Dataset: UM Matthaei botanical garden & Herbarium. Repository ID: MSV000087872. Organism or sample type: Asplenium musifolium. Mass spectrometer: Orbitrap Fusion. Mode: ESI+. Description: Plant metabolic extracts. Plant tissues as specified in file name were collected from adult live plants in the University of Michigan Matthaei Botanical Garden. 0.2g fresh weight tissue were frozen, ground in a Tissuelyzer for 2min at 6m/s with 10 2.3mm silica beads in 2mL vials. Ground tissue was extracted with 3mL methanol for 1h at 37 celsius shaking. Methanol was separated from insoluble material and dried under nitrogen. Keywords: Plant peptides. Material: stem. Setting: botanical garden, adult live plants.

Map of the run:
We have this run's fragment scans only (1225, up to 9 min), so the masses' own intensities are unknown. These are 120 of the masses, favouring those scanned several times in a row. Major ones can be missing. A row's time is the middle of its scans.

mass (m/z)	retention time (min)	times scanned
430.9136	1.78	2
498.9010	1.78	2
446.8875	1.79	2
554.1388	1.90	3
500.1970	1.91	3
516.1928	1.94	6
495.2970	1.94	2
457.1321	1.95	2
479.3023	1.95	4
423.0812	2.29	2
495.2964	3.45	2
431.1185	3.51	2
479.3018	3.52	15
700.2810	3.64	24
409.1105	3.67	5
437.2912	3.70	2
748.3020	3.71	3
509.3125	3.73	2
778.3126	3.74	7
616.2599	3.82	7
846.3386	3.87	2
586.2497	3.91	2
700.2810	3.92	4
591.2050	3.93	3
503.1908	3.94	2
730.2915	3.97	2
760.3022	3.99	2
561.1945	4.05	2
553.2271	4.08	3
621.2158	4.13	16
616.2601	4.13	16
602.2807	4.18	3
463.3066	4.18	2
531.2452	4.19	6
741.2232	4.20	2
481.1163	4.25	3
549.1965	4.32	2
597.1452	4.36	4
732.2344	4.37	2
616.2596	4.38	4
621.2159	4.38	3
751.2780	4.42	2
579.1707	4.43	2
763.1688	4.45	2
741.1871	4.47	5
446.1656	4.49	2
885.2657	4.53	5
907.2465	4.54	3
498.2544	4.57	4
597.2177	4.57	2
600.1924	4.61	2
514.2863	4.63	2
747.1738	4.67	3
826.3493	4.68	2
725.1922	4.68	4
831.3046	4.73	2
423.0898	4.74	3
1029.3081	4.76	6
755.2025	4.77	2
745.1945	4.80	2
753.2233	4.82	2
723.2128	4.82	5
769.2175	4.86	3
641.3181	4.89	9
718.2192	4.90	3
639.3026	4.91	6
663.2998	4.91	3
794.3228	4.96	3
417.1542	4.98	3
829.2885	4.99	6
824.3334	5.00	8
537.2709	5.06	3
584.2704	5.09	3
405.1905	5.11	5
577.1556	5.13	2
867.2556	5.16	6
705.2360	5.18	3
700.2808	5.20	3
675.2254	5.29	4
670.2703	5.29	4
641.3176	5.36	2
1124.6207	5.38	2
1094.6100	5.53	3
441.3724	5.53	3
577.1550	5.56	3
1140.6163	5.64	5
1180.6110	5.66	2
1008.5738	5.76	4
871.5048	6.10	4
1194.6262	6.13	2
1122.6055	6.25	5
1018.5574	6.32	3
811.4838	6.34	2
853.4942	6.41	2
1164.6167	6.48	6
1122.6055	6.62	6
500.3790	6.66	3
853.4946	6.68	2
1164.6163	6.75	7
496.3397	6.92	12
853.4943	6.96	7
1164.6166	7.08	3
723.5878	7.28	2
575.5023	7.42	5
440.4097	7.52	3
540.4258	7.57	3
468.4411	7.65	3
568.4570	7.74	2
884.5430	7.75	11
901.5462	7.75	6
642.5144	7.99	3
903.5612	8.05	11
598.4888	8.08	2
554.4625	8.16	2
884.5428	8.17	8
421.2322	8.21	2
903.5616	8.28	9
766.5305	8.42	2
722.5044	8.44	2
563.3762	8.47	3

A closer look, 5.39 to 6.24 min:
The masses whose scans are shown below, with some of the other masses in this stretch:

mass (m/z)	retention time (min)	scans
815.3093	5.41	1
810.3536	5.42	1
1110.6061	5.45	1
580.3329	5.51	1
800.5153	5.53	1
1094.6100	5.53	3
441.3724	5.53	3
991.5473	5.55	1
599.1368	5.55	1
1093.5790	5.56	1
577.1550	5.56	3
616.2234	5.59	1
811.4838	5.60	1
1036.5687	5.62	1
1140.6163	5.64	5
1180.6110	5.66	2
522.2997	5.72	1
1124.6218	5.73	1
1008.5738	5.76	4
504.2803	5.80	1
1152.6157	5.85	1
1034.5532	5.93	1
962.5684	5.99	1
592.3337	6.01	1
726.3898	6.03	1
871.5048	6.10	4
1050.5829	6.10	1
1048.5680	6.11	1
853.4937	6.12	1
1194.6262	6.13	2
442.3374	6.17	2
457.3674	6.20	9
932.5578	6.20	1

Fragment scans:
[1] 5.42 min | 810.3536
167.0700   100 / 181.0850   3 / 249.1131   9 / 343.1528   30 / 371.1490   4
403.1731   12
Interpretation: Best ion formula, uncertain: C37H57NNaO17+. Another ion of the same compound would help confirm this.
Peak assignments: m/z 167.0700 C9H11O3+ | m/z 249.1131 C14H17O4+

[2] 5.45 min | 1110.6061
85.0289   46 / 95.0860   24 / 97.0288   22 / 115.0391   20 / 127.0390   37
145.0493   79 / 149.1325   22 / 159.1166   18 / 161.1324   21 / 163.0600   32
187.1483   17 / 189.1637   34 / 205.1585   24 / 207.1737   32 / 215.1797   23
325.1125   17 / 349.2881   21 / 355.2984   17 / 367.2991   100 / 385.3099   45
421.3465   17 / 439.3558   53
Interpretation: Likely formula C53H88O23 ([M+NH4]+, ion C53H92NO23+).
Peak assignments: m/z 85.0289 C4H5O2+ | m/z 95.0860 C7H11+ | m/z 97.0288 C5H5O2+ | m/z 115.0391 C5H7O3+ | m/z 127.0390 C6H7O3+ | m/z 145.0493 C6H9O4+ | m/z 149.1325 C11H17+ | m/z 159.1166 C12H15+ | m/z 161.1324 C12H17+ | m/z 163.0600 C6H11O5+ | m/z 187.1483 C14H19+ | m/z 189.1637 C14H21+ | m/z 205.1585 C14H21O+ | m/z 207.1737 C14H23O+ | m/z 215.1797 C16H23+ | m/z 325.1125 C12H21O10+ | m/z 349.2881 C26H37+ | m/z 355.2984 C25H39O+ | m/z 367.2991 C26H39O+ | m/z 385.3099 C26H41O2+ | m/z 421.3465 C30H45O+ | m/z 439.3558 C30H47O2+

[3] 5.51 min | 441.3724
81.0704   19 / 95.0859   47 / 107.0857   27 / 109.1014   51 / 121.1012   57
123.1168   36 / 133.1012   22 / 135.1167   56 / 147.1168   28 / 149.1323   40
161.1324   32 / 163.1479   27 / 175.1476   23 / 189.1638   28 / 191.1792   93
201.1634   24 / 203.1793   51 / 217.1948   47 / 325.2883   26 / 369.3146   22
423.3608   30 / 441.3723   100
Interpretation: Ion formula C30H49O2+; adduct and structure open. Class: Prenol lipids.
Peak assignments: m/z 81.0704 C6H9+ | m/z 95.0859 C7H11+ | m/z 107.0857 C8H11+ | m/z 109.1014 C8H13+ | m/z 121.1012 C9H13+ | m/z 123.1168 C9H15+ | m/z 133.1012 C10H13+ | m/z 135.1167 C10H15+ | m/z 147.1168 C11H15+ | m/z 149.1323 C11H17+ | m/z 161.1324 C12H17+ | m/z 163.1479 C12H19+ | m/z 175.1476 C13H19+ | m/z 189.1638 C14H21+ | m/z 191.1792 C14H23+ | m/z 201.1634 C15H21+ | m/z 203.1793 C15H23+ | m/z 217.1948 C16H25+ | m/z 325.2883 C24H37+ | m/z 369.3146 C26H41O+ loss of C4H8O | m/z 423.3608 C30H47O+ loss of H2O | m/z 441.3723 C30H49O2+ (precursor)

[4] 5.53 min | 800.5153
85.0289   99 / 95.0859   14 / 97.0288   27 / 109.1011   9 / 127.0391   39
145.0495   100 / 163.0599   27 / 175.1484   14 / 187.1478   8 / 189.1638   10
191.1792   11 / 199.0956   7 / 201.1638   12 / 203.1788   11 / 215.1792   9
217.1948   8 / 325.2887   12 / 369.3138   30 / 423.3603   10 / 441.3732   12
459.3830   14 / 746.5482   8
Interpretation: Likely formula C42H70O13 ([M+NH4]+, ion C42H74NO13+).
Peak assignments: m/z 85.0289 C4H5O2+ | m/z 95.0859 C7H11+ | m/z 97.0288 C5H5O2+ | m/z 109.1011 C8H13+ | m/z 127.0391 C6H7O3+ | m/z 145.0495 C6H9O4+ | m/z 163.0599 C6H11O5+ | m/z 175.1484 C13H19+ | m/z 187.1478 C14H19+ | m/z 189.1638 C14H21+ | m/z 191.1792 C14H23+ | m/z 199.0956 C10H15O4+ | m/z 201.1638 C15H21+ | m/z 203.1788 C15H23+ | m/z 215.1792 C16H23+ | m/z 217.1948 C16H25+ | m/z 325.2887 C24H37+ | m/z 369.3138 C26H41O+ | m/z 423.3603 C30H47O+ | m/z 441.3732 C30H49O2+ | m/z 459.3830 C30H51O3+

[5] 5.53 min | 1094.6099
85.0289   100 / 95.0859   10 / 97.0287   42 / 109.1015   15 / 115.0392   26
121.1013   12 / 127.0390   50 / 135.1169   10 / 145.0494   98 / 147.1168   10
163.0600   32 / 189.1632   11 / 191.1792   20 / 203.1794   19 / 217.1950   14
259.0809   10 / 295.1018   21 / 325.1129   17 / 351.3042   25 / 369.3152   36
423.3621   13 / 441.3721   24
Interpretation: Likely formula C53H88O22 ([M+NH4]+, ion C53H92NO22+).
Peak assignments: m/z 85.0289 C4H5O2+ | m/z 95.0859 C7H11+ | m/z 97.0287 C5H5O2+ | m/z 109.1015 C8H13+ | m/z 115.0392 C5H7O3+ | m/z 121.1013 C9H13+ | m/z 127.0390 C6H7O3+ | m/z 135.1169 C10H15+ | m/z 145.0494 C6H9O4+ | m/z 147.1168 C11H15+ | m/z 163.0600 C6H11O5+ | m/z 189.1632 C14H21+ | m/z 191.1792 C14H23+ | m/z 203.1794 C15H23+ | m/z 217.1950 C16H25+ | m/z 259.0809 C11H15O7+ | m/z 295.1018 C11H19O9+ | m/z 325.1129 C12H21O10+ | m/z 351.3042 C26H39+ | m/z 369.3152 C26H41O+ | m/z 423.3621 C30H47O+ | m/z 441.3721 C30H49O2+

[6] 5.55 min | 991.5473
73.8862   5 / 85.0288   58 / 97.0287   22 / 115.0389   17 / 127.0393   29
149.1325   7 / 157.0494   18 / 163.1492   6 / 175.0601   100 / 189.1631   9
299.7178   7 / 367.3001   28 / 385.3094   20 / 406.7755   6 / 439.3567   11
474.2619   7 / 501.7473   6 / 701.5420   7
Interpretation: Likely formula C49H82O20 ([M+H]+, ion C49H83O20+).
Peak assignments: m/z 85.0288 C4H5O2+ | m/z 97.0287 C5H5O2+ | m/z 115.0389 C5H7O3+ | m/z 127.0393 C6H7O3+ | m/z 149.1325 C11H17+ | m/z 157.0494 C7H9O4+ | m/z 175.0601 C7H11O5+ | m/z 189.1631 C14H21+ | m/z 367.3001 C26H39O+ | m/z 385.3094 C26H41O2+ | m/z 439.3567 C30H47O2+

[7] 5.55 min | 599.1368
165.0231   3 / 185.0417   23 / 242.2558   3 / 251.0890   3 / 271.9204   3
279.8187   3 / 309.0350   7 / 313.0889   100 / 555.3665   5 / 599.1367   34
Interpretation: Likely formula C27H28O14 ([M+Na]+, ion C27H28NaO14+). Class: Flavonoids.
Peak assignments: m/z 185.0417 C6H10NaO5+ | m/z 313.0889 C12H18NaO8+ | m/z 599.1367 C27H28NaO14+ (precursor)

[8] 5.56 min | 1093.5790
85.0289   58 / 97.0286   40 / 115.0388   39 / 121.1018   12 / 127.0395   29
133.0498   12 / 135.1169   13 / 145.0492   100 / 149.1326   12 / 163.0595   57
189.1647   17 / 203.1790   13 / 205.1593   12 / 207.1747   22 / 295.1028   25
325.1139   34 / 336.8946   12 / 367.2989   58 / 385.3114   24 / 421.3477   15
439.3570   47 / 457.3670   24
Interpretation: Likely formula C53H88O23 ([M+H]+, ion C53H89O23+).
Peak assignments: m/z 85.0289 C4H5O2+ | m/z 97.0286 C5H5O2+ | m/z 115.0388 C5H7O3+ | m/z 121.1018 C9H13+ | m/z 127.0395 C6H7O3+ | m/z 133.0498 C5H9O4+ | m/z 135.1169 C10H15+ | m/z 145.0492 C6H9O4+ | m/z 149.1326 C11H17+ | m/z 163.0595 C6H11O5+ | m/z 189.1647 C14H21+ | m/z 203.1790 C15H23+ | m/z 205.1593 C14H21O+ | m/z 207.1747 C14H23O+ | m/z 295.1028 C11H19O9+ | m/z 325.1139 C12H21O10+ | m/z 367.2989 C26H39O+ | m/z 385.3114 C26H41O2+ | m/z 421.3477 C30H45O+ | m/z 439.3570 C30H47O2+ | m/z 457.3670 C30H49O3+

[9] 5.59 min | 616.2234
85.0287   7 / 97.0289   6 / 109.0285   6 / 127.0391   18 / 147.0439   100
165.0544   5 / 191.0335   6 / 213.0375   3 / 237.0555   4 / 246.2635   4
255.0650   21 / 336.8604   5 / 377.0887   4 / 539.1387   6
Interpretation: Likely formula C27H34O15 ([M+NH4]+, ion C27H38NO15+).
Peak assignments: m/z 85.0287 C4H5O2+ | m/z 97.0289 C5H5O2+ | m/z 109.0285 C6H5O2+ | m/z 127.0391 C6H7O3+ | m/z 147.0439 C9H7O2+ | m/z 165.0544 C9H9O3+ | m/z 191.0335 C10H7O4+ | m/z 237.0555 C15H9O3+ | m/z 255.0650 C15H11O4+ | m/z 539.1387 C24H27O14+

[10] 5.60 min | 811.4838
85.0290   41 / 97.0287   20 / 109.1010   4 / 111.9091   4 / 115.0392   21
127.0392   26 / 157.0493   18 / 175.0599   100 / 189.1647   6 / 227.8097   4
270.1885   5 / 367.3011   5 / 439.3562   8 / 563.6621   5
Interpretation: Likely formula C43H70O14 ([M+H]+, ion C43H71O14+).
Peak assignments: m/z 85.0290 C4H5O2+ | m/z 97.0287 C5H5O2+ | m/z 109.1010 C8H13+ | m/z 115.0392 C5H7O3+ | m/z 127.0392 C6H7O3+ | m/z 157.0493 C7H9O4+ | m/z 175.0599 C7H11O5+ | m/z 189.1647 C14H21+ | m/z 367.3011 C26H39O+ | m/z 439.3562 C30H47O2+

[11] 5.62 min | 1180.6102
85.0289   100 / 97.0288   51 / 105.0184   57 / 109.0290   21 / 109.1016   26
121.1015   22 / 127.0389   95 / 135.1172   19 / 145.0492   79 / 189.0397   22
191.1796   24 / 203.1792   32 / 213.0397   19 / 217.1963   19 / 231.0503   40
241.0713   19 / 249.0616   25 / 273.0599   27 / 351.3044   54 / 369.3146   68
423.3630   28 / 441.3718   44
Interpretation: Likely formula C56H90O25 ([M+NH4]+, ion C56H94NO25+).
Peak assignments: m/z 85.0289 C4H5O2+ | m/z 97.0288 C5H5O2+ | m/z 105.0184 C3H5O4+ | m/z 109.0290 C6H5O2+ | m/z 109.1016 C8H13+ | m/z 121.1015 C9H13+ | m/z 127.0389 C6H7O3+ | m/z 135.1172 C10H15+ | m/z 145.0492 C6H9O4+ | m/z 189.0397 C7H9O6+ | m/z 191.1796 C14H23+ | m/z 203.1792 C15H23+ | m/z 213.0397 C9H9O6+ | m/z 217.1963 C16H25+ | m/z 231.0503 C9H11O7+ | m/z 241.0713 C11H13O6+ | m/z 249.0616 C9H13O8+ | m/z 273.0599 C11H13O8+ | m/z 351.3044 C26H39+ | m/z 369.3146 C26H41O+ | m/z 423.3630 C30H47O+ | m/z 441.3718 C30H49O2+

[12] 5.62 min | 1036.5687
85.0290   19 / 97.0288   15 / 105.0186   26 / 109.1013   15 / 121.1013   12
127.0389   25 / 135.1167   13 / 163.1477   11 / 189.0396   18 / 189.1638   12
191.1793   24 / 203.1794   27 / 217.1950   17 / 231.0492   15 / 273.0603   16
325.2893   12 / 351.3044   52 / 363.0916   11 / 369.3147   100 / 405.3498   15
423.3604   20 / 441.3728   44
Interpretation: Likely formula C50H82O21 ([M+NH4]+, ion C50H86NO21+).
Peak assignments: m/z 85.0290 C4H5O2+ | m/z 97.0288 C5H5O2+ | m/z 105.0186 C3H5O4+ | m/z 109.1013 C8H13+ | m/z 121.1013 C9H13+ | m/z 127.0389 C6H7O3+ | m/z 135.1167 C10H15+ | m/z 163.1477 C12H19+ | m/z 189.0396 C7H9O6+ | m/z 189.1638 C14H21+ | m/z 191.1793 C14H23+ | m/z 203.1794 C15H23+ | m/z 217.1950 C16H25+ | m/z 231.0492 C9H11O7+ | m/z 273.0603 C11H13O8+ | m/z 325.2893 C24H37+ | m/z 351.3044 C26H39+ | m/z 363.0916 C14H19O11+ | m/z 369.3147 C26H41O+ | m/z 405.3498 C30H45+ | m/z 423.3604 C30H47O+ | m/z 441.3728 C30H49O2+

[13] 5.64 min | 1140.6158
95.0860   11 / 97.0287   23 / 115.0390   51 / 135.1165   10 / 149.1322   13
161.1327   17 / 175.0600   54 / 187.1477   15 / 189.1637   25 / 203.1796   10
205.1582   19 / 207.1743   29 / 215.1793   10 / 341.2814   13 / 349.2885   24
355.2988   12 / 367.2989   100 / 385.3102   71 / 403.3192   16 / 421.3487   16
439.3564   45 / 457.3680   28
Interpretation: Likely formula C54H90O24 ([M+NH4]+, ion C54H94NO24+).
Peak assignments: m/z 95.0860 C7H11+ | m/z 97.0287 C5H5O2+ | m/z 115.0390 C5H7O3+ | m/z 135.1165 C10H15+ | m/z 149.1322 C11H17+ | m/z 161.1327 C12H17+ | m/z 175.0600 C7H11O5+ | m/z 187.1477 C14H19+ | m/z 189.1637 C14H21+ | m/z 203.1796 C15H23+ | m/z 205.1582 C14H21O+ | m/z 207.1743 C14H23O+ | m/z 215.1793 C16H23+ | m/z 349.2885 C26H37+ | m/z 355.2988 C25H39O+ | m/z 367.2989 C26H39O+ | m/z 385.3102 C26H41O2+ | m/z 403.3192 C26H43O3+ | m/z 421.3487 C30H45O+ | m/z 439.3564 C30H47O2+ | m/z 457.3680 C30H49O3+

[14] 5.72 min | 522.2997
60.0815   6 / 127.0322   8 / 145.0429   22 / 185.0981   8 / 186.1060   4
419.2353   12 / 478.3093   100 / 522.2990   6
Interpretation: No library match. Formula candidates: C27H44N3O5S+, score 0.11. Precursor loses CO2 to 478.3093. Fragments with one fitting formula: 60.0815 C3H10N+.

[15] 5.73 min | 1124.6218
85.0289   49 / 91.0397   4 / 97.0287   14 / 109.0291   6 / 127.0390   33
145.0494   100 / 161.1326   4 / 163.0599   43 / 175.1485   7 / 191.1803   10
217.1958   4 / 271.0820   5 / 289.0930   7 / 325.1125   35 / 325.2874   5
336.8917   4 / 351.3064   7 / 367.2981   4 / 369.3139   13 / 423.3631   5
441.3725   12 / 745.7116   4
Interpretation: Likely formula C54H90O23 ([M+NH4]+, ion C54H94NO23+). Class: Steroids and steroid derivatives.
Peak assignments: m/z 85.0289 C4H5O2+ | m/z 91.0397 C3H7O3+ | m/z 97.0287 C5H5O2+ | m/z 109.0291 C6H5O2+ | m/z 127.0390 C6H7O3+ | m/z 145.0494 C6H9O4+ | m/z 161.1326 C12H17+ | m/z 163.0599 C6H11O5+ | m/z 175.1485 C13H19+ | m/z 191.1803 C14H23+ | m/z 271.0820 C12H15O7+ | m/z 289.0930 C12H17O8+ | m/z 325.1125 C12H21O10+ | m/z 325.2874 C24H37+ | m/z 351.3064 C26H39+ | m/z 369.3139 C26H41O+ | m/z 423.3631 C30H47O+ | m/z 441.3725 C30H49O2+

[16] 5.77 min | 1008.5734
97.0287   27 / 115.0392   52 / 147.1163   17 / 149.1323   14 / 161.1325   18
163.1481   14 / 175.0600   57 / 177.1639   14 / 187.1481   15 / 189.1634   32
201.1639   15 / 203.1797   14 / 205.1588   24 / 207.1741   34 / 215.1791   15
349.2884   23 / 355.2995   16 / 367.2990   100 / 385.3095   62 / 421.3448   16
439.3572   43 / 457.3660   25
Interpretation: Likely formula C49H82O20 ([M+NH4]+, ion C49H86NO20+).
Peak assignments: m/z 97.0287 C5H5O2+ | m/z 115.0392 C5H7O3+ | m/z 147.1163 C11H15+ | m/z 149.1323 C11H17+ | m/z 161.1325 C12H17+ | m/z 163.1481 C12H19+ | m/z 175.0600 C7H11O5+ | m/z 177.1639 C13H21+ | m/z 187.1481 C14H19+ | m/z 189.1634 C14H21+ | m/z 201.1639 C15H21+ | m/z 203.1797 C15H23+ | m/z 205.1588 C14H21O+ | m/z 207.1741 C14H23O+ | m/z 215.1791 C16H23+ | m/z 349.2884 C26H37+ | m/z 355.2995 C25H39O+ | m/z 367.2990 C26H39O+ | m/z 385.3095 C26H41O2+ | m/z 421.3448 C30H45O+ | m/z 439.3572 C30H47O2+ | m/z 457.3660 C30H49O3+

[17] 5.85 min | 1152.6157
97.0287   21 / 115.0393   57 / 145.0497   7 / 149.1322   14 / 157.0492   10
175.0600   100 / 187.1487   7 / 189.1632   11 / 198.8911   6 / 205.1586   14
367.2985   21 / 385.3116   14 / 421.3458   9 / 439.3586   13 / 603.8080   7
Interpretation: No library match. Formula: undetermined. Fragments with one fitting formula: 149.1322 C11H17+, 115.0393 C5H7O3+, 97.0287 C5H5O2+.

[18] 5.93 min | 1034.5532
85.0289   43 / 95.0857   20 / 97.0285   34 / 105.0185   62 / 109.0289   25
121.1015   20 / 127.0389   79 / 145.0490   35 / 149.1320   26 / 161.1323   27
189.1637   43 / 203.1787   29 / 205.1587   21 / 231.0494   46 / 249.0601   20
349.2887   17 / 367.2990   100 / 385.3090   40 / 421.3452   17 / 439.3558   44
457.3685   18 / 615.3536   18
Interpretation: Likely formula C50H80O21 ([M+NH4]+, ion C50H84NO21+).
Peak assignments: m/z 85.0289 C4H5O2+ | m/z 95.0857 C7H11+ | m/z 97.0285 C5H5O2+ | m/z 105.0185 C3H5O4+ | m/z 109.0289 C6H5O2+ | m/z 121.1015 C9H13+ | m/z 127.0389 C6H7O3+ | m/z 145.0490 C6H9O4+ | m/z 149.1320 C11H17+ | m/z 161.1323 C12H17+ | m/z 189.1637 C14H21+ | m/z 203.1787 C15H23+ | m/z 205.1587 C14H21O+ | m/z 231.0494 C9H11O7+ | m/z 249.0601 C9H13O8+ | m/z 349.2887 C26H37+ | m/z 367.2990 C26H39O+ | m/z 385.3090 C26H41O2+ | m/z 421.3452 C30H45O+ | m/z 439.3558 C30H47O2+ | m/z 457.3685 C30H49O3+ | m/z 615.3536 C35H51O9+

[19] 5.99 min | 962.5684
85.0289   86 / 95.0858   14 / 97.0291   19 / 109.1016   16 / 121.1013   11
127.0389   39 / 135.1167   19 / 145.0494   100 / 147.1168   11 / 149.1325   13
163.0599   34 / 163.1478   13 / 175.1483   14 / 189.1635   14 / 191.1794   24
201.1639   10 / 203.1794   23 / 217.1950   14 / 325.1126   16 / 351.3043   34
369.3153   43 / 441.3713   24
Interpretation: Likely formula C48H80O18 ([M+NH4]+, ion C48H84NO18+). Class: Steroids and steroid derivatives.
Peak assignments: m/z 85.0289 C4H5O2+ | m/z 95.0858 C7H11+ | m/z 97.0291 C5H5O2+ | m/z 109.1016 C8H13+ | m/z 121.1013 C9H13+ | m/z 127.0389 C6H7O3+ | m/z 135.1167 C10H15+ | m/z 145.0494 C6H9O4+ | m/z 147.1168 C11H15+ | m/z 149.1325 C11H17+ | m/z 163.0599 C6H11O5+ | m/z 163.1478 C12H19+ | m/z 175.1483 C13H19+ | m/z 189.1635 C14H21+ | m/z 191.1794 C14H23+ | m/z 201.1639 C15H21+ | m/z 203.1794 C15H23+ | m/z 217.1950 C16H25+ | m/z 325.1126 C12H21O10+ | m/z 351.3043 C26H39+ | m/z 369.3153 C26H41O+ | m/z 441.3713 C30H49O2+

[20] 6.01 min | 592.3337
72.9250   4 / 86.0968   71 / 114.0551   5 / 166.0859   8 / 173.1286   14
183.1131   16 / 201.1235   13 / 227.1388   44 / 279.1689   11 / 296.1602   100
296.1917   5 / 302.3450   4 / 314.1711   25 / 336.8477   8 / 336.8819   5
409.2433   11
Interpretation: Best ion formula, uncertain: C29H46N5O8+.
Peak assignments: m/z 86.0968 C5H12N+ | m/z 114.0551 C5H8NO2+ | m/z 166.0859 C9H12NO2+ | m/z 173.1286 C8H17N2O2+ | m/z 183.1131 C9H15N2O2+ | m/z 201.1235 C9H17N2O3+ | m/z 227.1388 C11H19N2O3+ | m/z 296.1602 C14H22N3O4+ | m/z 296.1917 C10H26N5O5+ | m/z 314.1711 C14H24N3O5+ | m/z 409.2433 C20H33N4O5+

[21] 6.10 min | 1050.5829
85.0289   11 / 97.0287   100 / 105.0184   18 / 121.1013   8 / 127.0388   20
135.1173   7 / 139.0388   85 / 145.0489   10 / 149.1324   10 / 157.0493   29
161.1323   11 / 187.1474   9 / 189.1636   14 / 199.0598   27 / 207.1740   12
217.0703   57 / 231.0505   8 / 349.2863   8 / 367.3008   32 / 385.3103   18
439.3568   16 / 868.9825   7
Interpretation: Likely formula C51H84O21 ([M+NH4]+, ion C51H88NO21+).
Peak assignments: m/z 85.0289 C4H5O2+ | m/z 97.0287 C5H5O2+ | m/z 105.0184 C3H5O4+ | m/z 121.1013 C9H13+ | m/z 127.0388 C6H7O3+ | m/z 135.1173 C10H15+ | m/z 139.0388 C7H7O3+ | m/z 145.0489 C6H9O4+ | m/z 149.1324 C11H17+ | m/z 157.0493 C7H9O4+ | m/z 161.1323 C12H17+ | m/z 187.1474 C14H19+ | m/z 189.1636 C14H21+ | m/z 199.0598 C9H11O5+ | m/z 207.1740 C14H23O+ | m/z 217.0703 C9H13O6+ | m/z 231.0505 C9H11O7+ | m/z 367.3008 C26H39O+ | m/z 385.3103 C26H41O2+ | m/z 439.3568 C30H47O2+

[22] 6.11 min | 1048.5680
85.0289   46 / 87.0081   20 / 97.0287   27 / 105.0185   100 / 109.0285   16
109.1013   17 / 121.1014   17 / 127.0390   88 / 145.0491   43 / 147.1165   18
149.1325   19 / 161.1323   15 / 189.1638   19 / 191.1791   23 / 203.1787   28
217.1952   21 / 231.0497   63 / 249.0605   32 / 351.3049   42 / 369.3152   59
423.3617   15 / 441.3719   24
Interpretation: Likely formula C51H82O21 ([M+NH4]+, ion C51H86NO21+).
Peak assignments: m/z 85.0289 C4H5O2+ | m/z 87.0081 C3H3O3+ | m/z 97.0287 C5H5O2+ | m/z 105.0185 C3H5O4+ | m/z 109.0285 C6H5O2+ | m/z 109.1013 C8H13+ | m/z 121.1014 C9H13+ | m/z 127.0390 C6H7O3+ | m/z 145.0491 C6H9O4+ | m/z 147.1165 C11H15+ | m/z 149.1325 C11H17+ | m/z 161.1323 C12H17+ | m/z 189.1638 C14H21+ | m/z 191.1791 C14H23+ | m/z 203.1787 C15H23+ | m/z 217.1952 C16H25+ | m/z 231.0497 C9H11O7+ | m/z 249.0605 C9H13O8+ | m/z 351.3049 C26H39+ | m/z 369.3152 C26H41O+ | m/z 423.3617 C30H47O+ | m/z 441.3719 C30H49O2+

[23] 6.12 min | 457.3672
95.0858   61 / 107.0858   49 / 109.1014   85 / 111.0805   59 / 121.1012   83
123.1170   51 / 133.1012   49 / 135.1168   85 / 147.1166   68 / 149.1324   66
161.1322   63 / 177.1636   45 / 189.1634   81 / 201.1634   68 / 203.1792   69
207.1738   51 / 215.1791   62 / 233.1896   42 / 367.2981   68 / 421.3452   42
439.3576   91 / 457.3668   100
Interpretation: Level 3: related to the [M+H]+ ion of 2a-Acetoxy-3,22-stictandione, CC(=O)OC1CC2(C)C(CCC3(C)C2CCC2C4(C)CCC(C)(C)C(=O)C4CCC23C)C(C)(C)C1=O, with -C2H2O (-42.0106 Da). That gives C30H48O3 ([M+H]+). The formula is firmer than the structure.
Peak assignments: m/z 95.0858 C7H11+ | m/z 107.0858 C8H11+ | m/z 109.1014 C8H13+ | m/z 111.0805 C7H11O+ | m/z 121.1012 C9H13+ | m/z 123.1170 C9H15+ | m/z 133.1012 C10H13+ | m/z 135.1168 C10H15+ | m/z 147.1166 C11H15+ | m/z 149.1324 C11H17+ | m/z 161.1322 C12H17+ | m/z 177.1636 C13H21+ | m/z 189.1634 C14H21+ | m/z 201.1634 C15H21+ | m/z 203.1792 C15H23+ | m/z 207.1738 C14H23O+ | m/z 215.1791 C16H23+ | m/z 233.1896 C16H25O+ | m/z 421.3452 C30H45O+ loss of 2 H2O | m/z 439.3576 C30H47O2+ loss of H2O | m/z 457.3668 C30H49O3+ (precursor)

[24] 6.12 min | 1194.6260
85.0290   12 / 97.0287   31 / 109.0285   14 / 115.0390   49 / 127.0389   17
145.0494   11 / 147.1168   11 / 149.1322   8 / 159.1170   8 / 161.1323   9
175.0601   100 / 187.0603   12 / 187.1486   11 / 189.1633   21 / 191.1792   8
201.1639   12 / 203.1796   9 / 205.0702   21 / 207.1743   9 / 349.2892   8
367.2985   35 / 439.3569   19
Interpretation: Likely formula C57H92O25 ([M+NH4]+, ion C57H96NO25+). Class: Prenol lipids.
Peak assignments: m/z 85.0290 C4H5O2+ | m/z 97.0287 C5H5O2+ | m/z 109.0285 C6H5O2+ | m/z 115.0390 C5H7O3+ | m/z 127.0389 C6H7O3+ | m/z 145.0494 C6H9O4+ | m/z 147.1168 C11H15+ | m/z 149.1322 C11H17+ | m/z 159.1170 C12H15+ | m/z 161.1323 C12H17+ | m/z 175.0601 C7H11O5+ | m/z 187.0603 C8H11O5+ | m/z 187.1486 C14H19+ | m/z 189.1633 C14H21+ | m/z 191.1792 C14H23+ | m/z 201.1639 C15H21+ | m/z 203.1796 C15H23+ | m/z 205.0702 C8H13O6+ | m/z 207.1743 C14H23O+ | m/z 349.2892 C26H37+ | m/z 367.2985 C26H39O+ | m/z 439.3569 C30H47O2+

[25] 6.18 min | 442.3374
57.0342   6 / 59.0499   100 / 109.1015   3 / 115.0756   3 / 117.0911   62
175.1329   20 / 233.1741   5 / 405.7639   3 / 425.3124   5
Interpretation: [M+NH4]+ of C21H44O8, probably PPG (7), CC(O)COC(C)COC(C)COC(C)COC(C)COC(C)COC(C)CO. Class: Organooxygen compounds.
Peak assignments: m/z 57.0342 C3H5O+ | m/z 59.0499 C3H7O+ | m/z 117.0911 C6H13O2+ | m/z 175.1329 C9H19O3+ | m/z 233.1741 C12H25O4+ | m/z 425.3124 C21H45O8+ loss of NH3
Candidates for C21H44O8 [M+NH4]+, with the chance of each: PPG (7), CC(O)COC(C)COC(C)COC(C)COC(C)COC(C)COC(C)CO (0.86) | CC(O)COCC(C)OCC(C)OCC(C)OCC(C)OCC(C)OCC(C)O (0.03) | other (0.11)

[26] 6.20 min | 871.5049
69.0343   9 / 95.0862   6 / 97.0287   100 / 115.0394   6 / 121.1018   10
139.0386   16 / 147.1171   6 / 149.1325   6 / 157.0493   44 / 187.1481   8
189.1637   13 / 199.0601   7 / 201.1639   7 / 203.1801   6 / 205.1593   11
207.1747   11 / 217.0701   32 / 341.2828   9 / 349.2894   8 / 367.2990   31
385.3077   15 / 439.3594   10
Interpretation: Likely formula C45H74O16 ([M+H]+, ion C45H75O16+). Class: Steroids and steroid derivatives.
Peak assignments: m/z 69.0343 C4H5O+ | m/z 95.0862 C7H11+ | m/z 97.0287 C5H5O2+ | m/z 115.0394 C5H7O3+ | m/z 121.1018 C9H13+ | m/z 139.0386 C7H7O3+ | m/z 147.1171 C11H15+ | m/z 149.1325 C11H17+ | m/z 157.0493 C7H9O4+ | m/z 187.1481 C14H19+ | m/z 189.1637 C14H21+ | m/z 199.0601 C9H11O5+ | m/z 201.1639 C15H21+ | m/z 203.1801 C15H23+ | m/z 205.1593 C14H21O+ | m/z 207.1747 C14H23O+ | m/z 217.0701 C9H13O6+ | m/z 341.2828 C24H37O+ | m/z 349.2894 C26H37+ | m/z 367.2990 C26H39O+ | m/z 439.3594 C30H47O2+

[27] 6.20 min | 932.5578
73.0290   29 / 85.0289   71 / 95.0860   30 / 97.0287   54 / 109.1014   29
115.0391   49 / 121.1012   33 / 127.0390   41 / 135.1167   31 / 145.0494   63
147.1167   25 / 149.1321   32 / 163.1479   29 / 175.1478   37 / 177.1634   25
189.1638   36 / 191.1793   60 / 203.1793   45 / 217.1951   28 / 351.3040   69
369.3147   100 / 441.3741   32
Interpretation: Likely formula C47H78O17 ([M+NH4]+, ion C47H82NO17+). Class: Prenol lipids.
Peak assignments: m/z 73.0290 C3H5O2+ | m/z 85.0289 C4H5O2+ | m/z 95.0860 C7H11+ | m/z 97.0287 C5H5O2+ | m/z 109.1014 C8H13+ | m/z 115.0391 C5H7O3+ | m/z 121.1012 C9H13+ | m/z 127.0390 C6H7O3+ | m/z 135.1167 C10H15+ | m/z 145.0494 C6H9O4+ | m/z 147.1167 C11H15+ | m/z 149.1321 C11H17+ | m/z 163.1479 C12H19+ | m/z 175.1478 C13H19+ | m/z 177.1634 C13H21+ | m/z 189.1638 C14H21+ | m/z 191.1793 C14H23+ | m/z 203.1793 C15H23+ | m/z 217.1951 C16H25+ | m/z 351.3040 C26H39+ | m/z 369.3147 C26H41O+ | m/z 441.3741 C30H49O2+

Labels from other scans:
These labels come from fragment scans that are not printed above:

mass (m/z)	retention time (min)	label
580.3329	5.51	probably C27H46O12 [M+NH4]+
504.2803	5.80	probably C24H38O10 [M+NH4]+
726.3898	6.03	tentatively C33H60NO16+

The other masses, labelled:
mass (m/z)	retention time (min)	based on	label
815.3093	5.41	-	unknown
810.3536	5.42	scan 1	tentatively C37H57NNaO17+
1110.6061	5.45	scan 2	probably C53H88O23 [M+NH4]+
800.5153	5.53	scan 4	probably C42H70O13 [M+NH4]+
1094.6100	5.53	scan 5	probably C53H88O22 [M+NH4]+
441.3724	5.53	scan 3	C30H49O2+
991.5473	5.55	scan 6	probably C49H82O20 [M+H]+
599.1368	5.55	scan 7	probably C27H28O14 [M+Na]+
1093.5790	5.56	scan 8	probably C53H88O23 [M+H]+
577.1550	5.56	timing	probably [M+H]+ of the molecule that gives 599.1368 (C27H28O14)
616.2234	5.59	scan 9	probably C27H34O15 [M+NH4]+
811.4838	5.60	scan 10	probably C43H70O14 [M+H]+
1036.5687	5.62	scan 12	probably C50H82O21 [M+NH4]+
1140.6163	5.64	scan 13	probably C54H90O24 [M+NH4]+
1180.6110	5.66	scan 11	probably C56H90O25 [M+NH4]+
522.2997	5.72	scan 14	unknown
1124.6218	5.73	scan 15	probably C54H90O23 [M+NH4]+
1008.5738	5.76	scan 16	probably C49H82O20 [M+NH4]+
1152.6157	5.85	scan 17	unknown
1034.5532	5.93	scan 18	probably C50H80O21 [M+NH4]+
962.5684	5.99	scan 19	probably C48H80O18 [M+NH4]+
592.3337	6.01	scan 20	tentatively C29H46N5O8+
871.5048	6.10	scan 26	probably C45H74O16 [M+H]+
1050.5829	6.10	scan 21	probably C51H84O21 [M+NH4]+
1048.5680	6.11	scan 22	probably C51H82O21 [M+NH4]+
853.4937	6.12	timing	probably [M+H-H2O]+ of the molecule that gives 871.5048 (C45H74O16)
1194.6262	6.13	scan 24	probably C57H92O25 [M+NH4]+
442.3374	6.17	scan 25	likely PPG (7), C21H44O8 [M+NH4]+, usually a lab contaminant
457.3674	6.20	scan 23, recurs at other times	probably C30H48O3 [M+H]+ (perhaps background, or a peak's tail)
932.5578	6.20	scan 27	probably C47H78O17 [M+NH4]+

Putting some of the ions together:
- At 5.55 min, 2 masses probably come from one molecule, C27H28O14: 599.1368 [M+Na]+ and 577.1550 [M+H]+.
- At 6.10 min, 2 masses probably come from one molecule, C45H74O16: 871.5048 [M+H]+ and 853.4937 [M+H-H2O]+.